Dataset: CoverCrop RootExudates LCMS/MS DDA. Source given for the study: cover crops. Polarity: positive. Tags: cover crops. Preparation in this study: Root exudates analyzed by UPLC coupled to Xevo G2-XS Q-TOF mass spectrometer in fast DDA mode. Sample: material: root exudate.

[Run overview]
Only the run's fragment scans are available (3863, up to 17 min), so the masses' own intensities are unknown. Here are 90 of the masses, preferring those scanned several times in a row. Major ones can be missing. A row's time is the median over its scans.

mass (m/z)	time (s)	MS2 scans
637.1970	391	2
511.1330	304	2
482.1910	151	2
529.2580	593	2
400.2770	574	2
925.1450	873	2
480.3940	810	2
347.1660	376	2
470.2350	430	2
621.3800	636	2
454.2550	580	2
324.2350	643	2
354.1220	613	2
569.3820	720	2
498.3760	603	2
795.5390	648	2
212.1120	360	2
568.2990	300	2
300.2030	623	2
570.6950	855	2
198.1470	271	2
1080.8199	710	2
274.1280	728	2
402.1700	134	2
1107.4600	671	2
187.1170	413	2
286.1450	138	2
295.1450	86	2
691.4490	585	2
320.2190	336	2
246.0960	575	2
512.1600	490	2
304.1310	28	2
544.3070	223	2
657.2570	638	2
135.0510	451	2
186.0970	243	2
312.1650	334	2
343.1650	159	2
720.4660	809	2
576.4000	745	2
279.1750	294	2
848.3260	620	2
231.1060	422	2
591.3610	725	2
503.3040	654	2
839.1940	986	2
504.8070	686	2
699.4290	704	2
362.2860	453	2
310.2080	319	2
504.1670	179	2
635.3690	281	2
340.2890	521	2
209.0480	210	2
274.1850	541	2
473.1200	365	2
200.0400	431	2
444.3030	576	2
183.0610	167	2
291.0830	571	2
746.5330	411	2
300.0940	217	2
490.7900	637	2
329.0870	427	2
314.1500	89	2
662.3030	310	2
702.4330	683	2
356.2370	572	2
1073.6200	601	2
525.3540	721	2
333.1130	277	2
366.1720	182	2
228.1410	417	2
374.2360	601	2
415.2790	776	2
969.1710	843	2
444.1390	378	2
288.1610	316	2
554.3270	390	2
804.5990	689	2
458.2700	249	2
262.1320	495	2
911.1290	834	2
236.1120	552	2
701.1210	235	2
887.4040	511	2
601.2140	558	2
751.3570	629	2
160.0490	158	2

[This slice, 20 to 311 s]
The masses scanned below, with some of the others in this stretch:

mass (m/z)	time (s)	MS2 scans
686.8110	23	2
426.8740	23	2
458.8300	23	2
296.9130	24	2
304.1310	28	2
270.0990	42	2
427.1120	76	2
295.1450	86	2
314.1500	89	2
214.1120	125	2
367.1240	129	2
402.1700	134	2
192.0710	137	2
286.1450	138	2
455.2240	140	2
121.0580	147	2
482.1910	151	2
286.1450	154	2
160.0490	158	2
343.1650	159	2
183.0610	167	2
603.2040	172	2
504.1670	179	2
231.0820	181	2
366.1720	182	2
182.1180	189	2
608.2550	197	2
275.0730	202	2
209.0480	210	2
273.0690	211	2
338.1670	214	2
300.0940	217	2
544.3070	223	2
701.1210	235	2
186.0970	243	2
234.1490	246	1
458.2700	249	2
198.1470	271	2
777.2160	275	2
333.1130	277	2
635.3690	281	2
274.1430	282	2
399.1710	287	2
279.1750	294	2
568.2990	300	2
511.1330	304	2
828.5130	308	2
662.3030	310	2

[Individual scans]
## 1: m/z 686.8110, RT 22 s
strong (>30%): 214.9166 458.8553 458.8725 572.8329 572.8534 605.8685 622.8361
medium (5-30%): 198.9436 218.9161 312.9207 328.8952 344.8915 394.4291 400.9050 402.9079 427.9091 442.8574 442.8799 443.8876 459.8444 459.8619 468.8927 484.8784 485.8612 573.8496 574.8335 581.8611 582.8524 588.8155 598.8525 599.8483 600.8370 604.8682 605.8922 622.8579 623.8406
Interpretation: Reads as inorganic or metal-containing ion.

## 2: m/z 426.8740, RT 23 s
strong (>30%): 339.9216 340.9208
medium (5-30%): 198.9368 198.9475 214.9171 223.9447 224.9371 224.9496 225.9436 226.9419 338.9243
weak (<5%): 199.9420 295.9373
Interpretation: Reads as inorganic or metal-containing ion.

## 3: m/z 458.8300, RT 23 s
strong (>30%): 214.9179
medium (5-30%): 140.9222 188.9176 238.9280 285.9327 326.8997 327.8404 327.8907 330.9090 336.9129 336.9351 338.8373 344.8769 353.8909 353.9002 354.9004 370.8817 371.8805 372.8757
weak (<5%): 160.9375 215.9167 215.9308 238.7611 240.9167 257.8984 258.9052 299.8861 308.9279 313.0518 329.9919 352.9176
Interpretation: Reads as inorganic or metal-containing ion.

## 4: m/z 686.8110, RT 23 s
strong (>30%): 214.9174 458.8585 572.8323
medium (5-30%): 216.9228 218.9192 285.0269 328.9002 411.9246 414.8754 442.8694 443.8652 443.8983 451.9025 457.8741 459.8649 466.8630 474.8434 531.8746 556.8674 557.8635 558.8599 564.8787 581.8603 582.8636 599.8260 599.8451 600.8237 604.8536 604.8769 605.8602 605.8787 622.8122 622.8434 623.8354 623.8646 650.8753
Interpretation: Reads as inorganic or metal-containing ion.

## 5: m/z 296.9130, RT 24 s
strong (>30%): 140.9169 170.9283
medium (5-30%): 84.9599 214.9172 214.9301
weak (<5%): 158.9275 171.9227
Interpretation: Reads as inorganic or metal-containing ion.

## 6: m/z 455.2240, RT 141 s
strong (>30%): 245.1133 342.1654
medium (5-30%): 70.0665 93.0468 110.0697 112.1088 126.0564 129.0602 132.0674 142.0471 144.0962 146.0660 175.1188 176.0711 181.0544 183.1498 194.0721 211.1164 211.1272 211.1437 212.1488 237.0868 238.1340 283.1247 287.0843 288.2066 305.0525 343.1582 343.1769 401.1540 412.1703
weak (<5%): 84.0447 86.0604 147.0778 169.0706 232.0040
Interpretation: Best ion formula, uncertain: C19H31N6O7+. The call may need more than this one scan.
Possible structures for C19H30N6O7 [M+H]+ (probability):
  NC(=O)CCC(NC(=O)C1CCCN1C(=O)CNC(=O)C1CCCN1)C(=O)NCC(=O)O, p=7%
  NCC(=O)N1CCCC1C(=O)N1CCCC1C(=O)NC(CCC(N)=O)C(=O)NCC(=O)O (in silico), p=5%
  none of these, p=88%

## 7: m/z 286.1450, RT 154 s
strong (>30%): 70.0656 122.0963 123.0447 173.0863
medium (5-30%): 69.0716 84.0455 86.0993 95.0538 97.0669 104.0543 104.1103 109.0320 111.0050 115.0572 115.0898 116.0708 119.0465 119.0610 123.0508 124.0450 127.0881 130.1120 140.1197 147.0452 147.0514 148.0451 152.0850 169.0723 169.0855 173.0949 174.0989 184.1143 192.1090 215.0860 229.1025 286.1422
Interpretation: Assigned ions: 123.0447 C7H7O2+, 122.0963 C8H12N+, 70.0656 C4H8N+. Best ion formula, uncertain: C17H20NO3+.

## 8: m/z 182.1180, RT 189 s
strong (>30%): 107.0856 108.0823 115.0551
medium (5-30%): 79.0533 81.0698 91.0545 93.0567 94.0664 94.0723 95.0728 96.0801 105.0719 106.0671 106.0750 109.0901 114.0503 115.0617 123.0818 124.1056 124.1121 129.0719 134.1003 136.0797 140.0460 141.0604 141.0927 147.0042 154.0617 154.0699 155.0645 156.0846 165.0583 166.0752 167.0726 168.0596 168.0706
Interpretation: Precursor loses C2H5NO2 to 107.0856, C3H9NO2 to 91.0545. Best ion formula, uncertain: C10H16NO2+.

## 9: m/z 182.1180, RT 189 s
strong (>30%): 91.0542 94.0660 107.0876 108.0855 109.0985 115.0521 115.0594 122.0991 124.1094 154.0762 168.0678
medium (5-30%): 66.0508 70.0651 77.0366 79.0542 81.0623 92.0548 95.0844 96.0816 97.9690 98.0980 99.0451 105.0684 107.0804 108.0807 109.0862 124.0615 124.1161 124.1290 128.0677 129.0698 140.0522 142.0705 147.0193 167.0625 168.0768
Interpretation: Precursor loses C3H9NO2 to 91.0542. Peaks explained: 129.0698 C10H9+, 108.0807 C7H10N+, 105.0684 C8H9+, 95.0844 C7H11+, 94.0660 C6H8N+, 91.0542 C7H7+. Best ion formula, uncertain: C10H16NO2+. Much of the strong signal is not assigned to this ion.

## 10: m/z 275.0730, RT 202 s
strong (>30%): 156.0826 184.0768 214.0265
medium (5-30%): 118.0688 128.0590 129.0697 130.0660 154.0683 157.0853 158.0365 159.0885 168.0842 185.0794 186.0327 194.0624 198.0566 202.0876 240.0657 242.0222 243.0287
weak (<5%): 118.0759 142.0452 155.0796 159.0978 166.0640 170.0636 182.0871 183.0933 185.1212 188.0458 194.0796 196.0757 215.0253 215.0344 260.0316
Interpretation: Probably not a sample metabolite as such: calcium adduct ion, CaC12H15N2O3+.

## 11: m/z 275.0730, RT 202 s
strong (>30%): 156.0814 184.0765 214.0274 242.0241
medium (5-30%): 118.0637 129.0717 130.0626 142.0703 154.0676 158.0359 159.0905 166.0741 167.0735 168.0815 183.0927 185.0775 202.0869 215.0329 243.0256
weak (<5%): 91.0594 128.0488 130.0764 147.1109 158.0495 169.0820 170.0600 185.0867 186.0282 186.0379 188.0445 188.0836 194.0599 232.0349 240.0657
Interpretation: Probably not a sample metabolite as such: calcium adduct ion, CaC12H15N2O3+.

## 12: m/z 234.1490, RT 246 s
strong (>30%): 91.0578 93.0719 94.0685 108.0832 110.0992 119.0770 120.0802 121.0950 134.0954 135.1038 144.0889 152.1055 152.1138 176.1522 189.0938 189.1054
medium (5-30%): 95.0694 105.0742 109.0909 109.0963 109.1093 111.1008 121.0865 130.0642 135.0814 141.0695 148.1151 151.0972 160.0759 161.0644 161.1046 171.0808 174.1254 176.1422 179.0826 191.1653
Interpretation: Fragments: 152.1055 C9H14NO+, 134.0954 C9H12N+, 120.0802 C8H10N+. Best ion formula, uncertain: C14H20NO2+. Much of the strong signal is not assigned to this ion.

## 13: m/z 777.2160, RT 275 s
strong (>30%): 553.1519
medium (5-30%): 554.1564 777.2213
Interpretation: Likely formula C34H42O19 ([M+Na]+, ion C34H42NaO19+). Class: Cinnamic acids and derivatives.
Possible structures for C34H42O19 [M+Na]+ (probability):
  1,2-Disinapoylgentiobiose, COc1cc(C=CC(=O)OC2OC(COC3OC(CO)C(O)C(O)C3O)C(O)C(O)C2OC(=O)C=Cc2cc(OC)c(O)c(OC)c2)cc(OC)c1O, p=21%
  Sibiricose A4, COc1cc(C=CC(=O)OC2C(CO)OC(OC3(CO)OC(CO)C(O)C3OC(=O)C=Cc3cc(OC)c(O)c(OC)c3)C(O)C2O)cc(OC)c1O, p=7%
  COc1cc(C=CC(=O)OCC2OC(OCC3OC(OC(=O)C=Cc4cc(OC)c(O)c(OC)c4)C(O)C(O)C3O)C(O)C(O)C2O)cc(OC)c1O, p=6%
  COc1cc(C=CC(=O)OC2OC(COC3OC(CO)C(O)C(O)C3O)C(OC(=O)C=Cc3cc(OC)c(O)c(OC)c3)C(O)C2O)cc(OC)c1O, p=4%
  3',6-Disinapoylsucrose, COc1cc(C=CC(=O)OCC2OC(OC3(CO)OC(CO)C(O)C3OC(=O)C=Cc3cc(OC)c(O)c(OC)c3)C(O)C(O)C2O)cc(OC)c1O, p=4%
  none of these, p=58%

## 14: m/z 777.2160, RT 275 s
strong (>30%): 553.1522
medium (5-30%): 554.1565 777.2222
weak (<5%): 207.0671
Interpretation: Likely formula C34H42O19 ([M+Na]+, ion C34H42NaO19+). Class: Cinnamic acids and derivatives.
Possible structures for C34H42O19 [M+Na]+ (probability):
  1,2-Disinapoylgentiobiose, COc1cc(C=CC(=O)OC2OC(COC3OC(CO)C(O)C(O)C3O)C(O)C(O)C2OC(=O)C=Cc2cc(OC)c(O)c(OC)c2)cc(OC)c1O, p=21%
  Sibiricose A4, COc1cc(C=CC(=O)OC2C(CO)OC(OC3(CO)OC(CO)C(O)C3OC(=O)C=Cc3cc(OC)c(O)c(OC)c3)C(O)C2O)cc(OC)c1O, p=7%
  COc1cc(C=CC(=O)OCC2OC(OCC3OC(OC(=O)C=Cc4cc(OC)c(O)c(OC)c4)C(O)C(O)C3O)C(O)C(O)C2O)cc(OC)c1O, p=6%
  COc1cc(C=CC(=O)OC2OC(COC3OC(CO)C(O)C(O)C3O)C(OC(=O)C=Cc3cc(OC)c(O)c(OC)c3)C(O)C2O)cc(OC)c1O, p=4%
  3',6-Disinapoylsucrose, COc1cc(C=CC(=O)OCC2OC(OC3(CO)OC(CO)C(O)C3OC(=O)C=Cc3cc(OC)c(O)c(OC)c3)C(O)C(O)C2O)cc(OC)c1O, p=4%
  none of these, p=58%

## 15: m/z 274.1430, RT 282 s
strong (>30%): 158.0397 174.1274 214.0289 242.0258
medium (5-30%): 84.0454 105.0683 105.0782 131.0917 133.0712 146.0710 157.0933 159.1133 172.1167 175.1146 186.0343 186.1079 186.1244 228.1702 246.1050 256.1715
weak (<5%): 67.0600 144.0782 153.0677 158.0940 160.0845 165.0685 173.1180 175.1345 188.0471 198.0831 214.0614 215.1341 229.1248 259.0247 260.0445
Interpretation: Assigned ions: 174.1274 C12H16N+, 84.0454 C4H6NO+. Best ion formula, uncertain: C16H20NO3+.

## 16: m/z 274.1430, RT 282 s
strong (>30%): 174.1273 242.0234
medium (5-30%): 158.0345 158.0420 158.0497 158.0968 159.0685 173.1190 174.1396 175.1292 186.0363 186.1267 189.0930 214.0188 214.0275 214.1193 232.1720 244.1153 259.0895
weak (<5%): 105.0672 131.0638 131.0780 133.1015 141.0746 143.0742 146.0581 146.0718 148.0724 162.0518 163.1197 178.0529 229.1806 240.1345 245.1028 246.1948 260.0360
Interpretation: Assigned product ions: 186.1267 C13H16N+, 174.1273 C12H16N+, 158.0968 C11H12N+, 133.1015 C10H13+. Best ion formula, uncertain: C16H20NO3+.

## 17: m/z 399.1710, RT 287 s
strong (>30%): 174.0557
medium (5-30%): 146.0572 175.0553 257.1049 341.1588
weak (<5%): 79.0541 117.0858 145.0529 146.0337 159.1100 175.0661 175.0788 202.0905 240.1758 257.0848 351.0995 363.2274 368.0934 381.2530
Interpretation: Best ion formula, uncertain: C25H23N2O3+.
Possible structures for C25H22N2O3 [M+H]+ (probability):
  N,N-dibenzyl-2-(4-hydroxy-2-oxo-1H-quinolin-3-yl)acetamide, O=C(Cc1c(O)c2ccccc2[nH]c1=O)N(Cc1ccccc1)Cc1ccccc1, p=38%
  none of these, p=62%

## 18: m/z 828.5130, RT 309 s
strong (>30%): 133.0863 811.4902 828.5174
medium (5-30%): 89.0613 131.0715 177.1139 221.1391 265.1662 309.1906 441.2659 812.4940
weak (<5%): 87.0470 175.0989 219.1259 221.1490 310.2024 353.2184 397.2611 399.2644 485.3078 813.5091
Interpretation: Precursor loses NH3 to 811.4902. Assigned product ions: 811.4902 C36H75O19+, 133.0863 C6H13O3+. Best ion formula, uncertain: C36H78NO19+. Class: Organooxygen compounds.

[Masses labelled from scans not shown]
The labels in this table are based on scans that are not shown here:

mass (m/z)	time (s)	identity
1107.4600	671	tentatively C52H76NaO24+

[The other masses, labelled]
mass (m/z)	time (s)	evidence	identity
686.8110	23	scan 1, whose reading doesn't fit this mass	unassigned
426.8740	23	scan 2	probably an inorganic or metal-containing ion
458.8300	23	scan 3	probably an inorganic or metal-containing ion
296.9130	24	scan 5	probably an inorganic or metal-containing ion
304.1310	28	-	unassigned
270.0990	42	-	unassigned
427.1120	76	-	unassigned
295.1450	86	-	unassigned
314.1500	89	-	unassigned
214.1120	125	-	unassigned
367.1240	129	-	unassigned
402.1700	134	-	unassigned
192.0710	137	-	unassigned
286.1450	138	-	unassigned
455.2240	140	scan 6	tentatively C19H31N6O7+
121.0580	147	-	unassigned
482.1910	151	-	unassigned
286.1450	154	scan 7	tentatively C17H20NO3+
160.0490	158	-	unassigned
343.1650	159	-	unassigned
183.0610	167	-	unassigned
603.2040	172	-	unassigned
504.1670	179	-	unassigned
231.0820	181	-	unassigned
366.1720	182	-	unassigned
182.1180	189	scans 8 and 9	tentatively C10H16NO2+
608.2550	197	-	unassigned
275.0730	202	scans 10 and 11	probably a calcium adduct ion
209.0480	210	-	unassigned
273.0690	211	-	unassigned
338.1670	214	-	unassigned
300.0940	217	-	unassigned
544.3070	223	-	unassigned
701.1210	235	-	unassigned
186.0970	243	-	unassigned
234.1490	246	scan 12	tentatively C14H20NO2+ (the spectrum may be mixed)
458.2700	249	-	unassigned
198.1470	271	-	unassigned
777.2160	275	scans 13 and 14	probably C34H42O19 [M+Na]+
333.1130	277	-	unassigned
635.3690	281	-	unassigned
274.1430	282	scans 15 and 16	tentatively C16H20NO3+
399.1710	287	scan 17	tentatively C25H23N2O3+
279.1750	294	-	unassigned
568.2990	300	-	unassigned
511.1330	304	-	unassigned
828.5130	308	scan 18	tentatively C36H78NO19+
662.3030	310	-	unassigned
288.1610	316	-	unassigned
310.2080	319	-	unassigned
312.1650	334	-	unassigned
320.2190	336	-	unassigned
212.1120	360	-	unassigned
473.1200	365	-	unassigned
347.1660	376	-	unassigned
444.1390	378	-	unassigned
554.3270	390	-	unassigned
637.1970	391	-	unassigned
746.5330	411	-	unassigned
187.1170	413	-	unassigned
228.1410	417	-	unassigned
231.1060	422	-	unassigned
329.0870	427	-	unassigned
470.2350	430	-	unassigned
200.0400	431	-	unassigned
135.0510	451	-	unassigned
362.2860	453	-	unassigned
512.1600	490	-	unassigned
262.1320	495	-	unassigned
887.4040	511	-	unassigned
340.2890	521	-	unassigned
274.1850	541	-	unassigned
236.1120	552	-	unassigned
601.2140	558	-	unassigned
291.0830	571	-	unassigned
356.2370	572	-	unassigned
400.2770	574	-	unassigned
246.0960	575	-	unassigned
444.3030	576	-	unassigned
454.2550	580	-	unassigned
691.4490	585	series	probably a PEG-type polymer or detergent, in a series with steps of C2H4O
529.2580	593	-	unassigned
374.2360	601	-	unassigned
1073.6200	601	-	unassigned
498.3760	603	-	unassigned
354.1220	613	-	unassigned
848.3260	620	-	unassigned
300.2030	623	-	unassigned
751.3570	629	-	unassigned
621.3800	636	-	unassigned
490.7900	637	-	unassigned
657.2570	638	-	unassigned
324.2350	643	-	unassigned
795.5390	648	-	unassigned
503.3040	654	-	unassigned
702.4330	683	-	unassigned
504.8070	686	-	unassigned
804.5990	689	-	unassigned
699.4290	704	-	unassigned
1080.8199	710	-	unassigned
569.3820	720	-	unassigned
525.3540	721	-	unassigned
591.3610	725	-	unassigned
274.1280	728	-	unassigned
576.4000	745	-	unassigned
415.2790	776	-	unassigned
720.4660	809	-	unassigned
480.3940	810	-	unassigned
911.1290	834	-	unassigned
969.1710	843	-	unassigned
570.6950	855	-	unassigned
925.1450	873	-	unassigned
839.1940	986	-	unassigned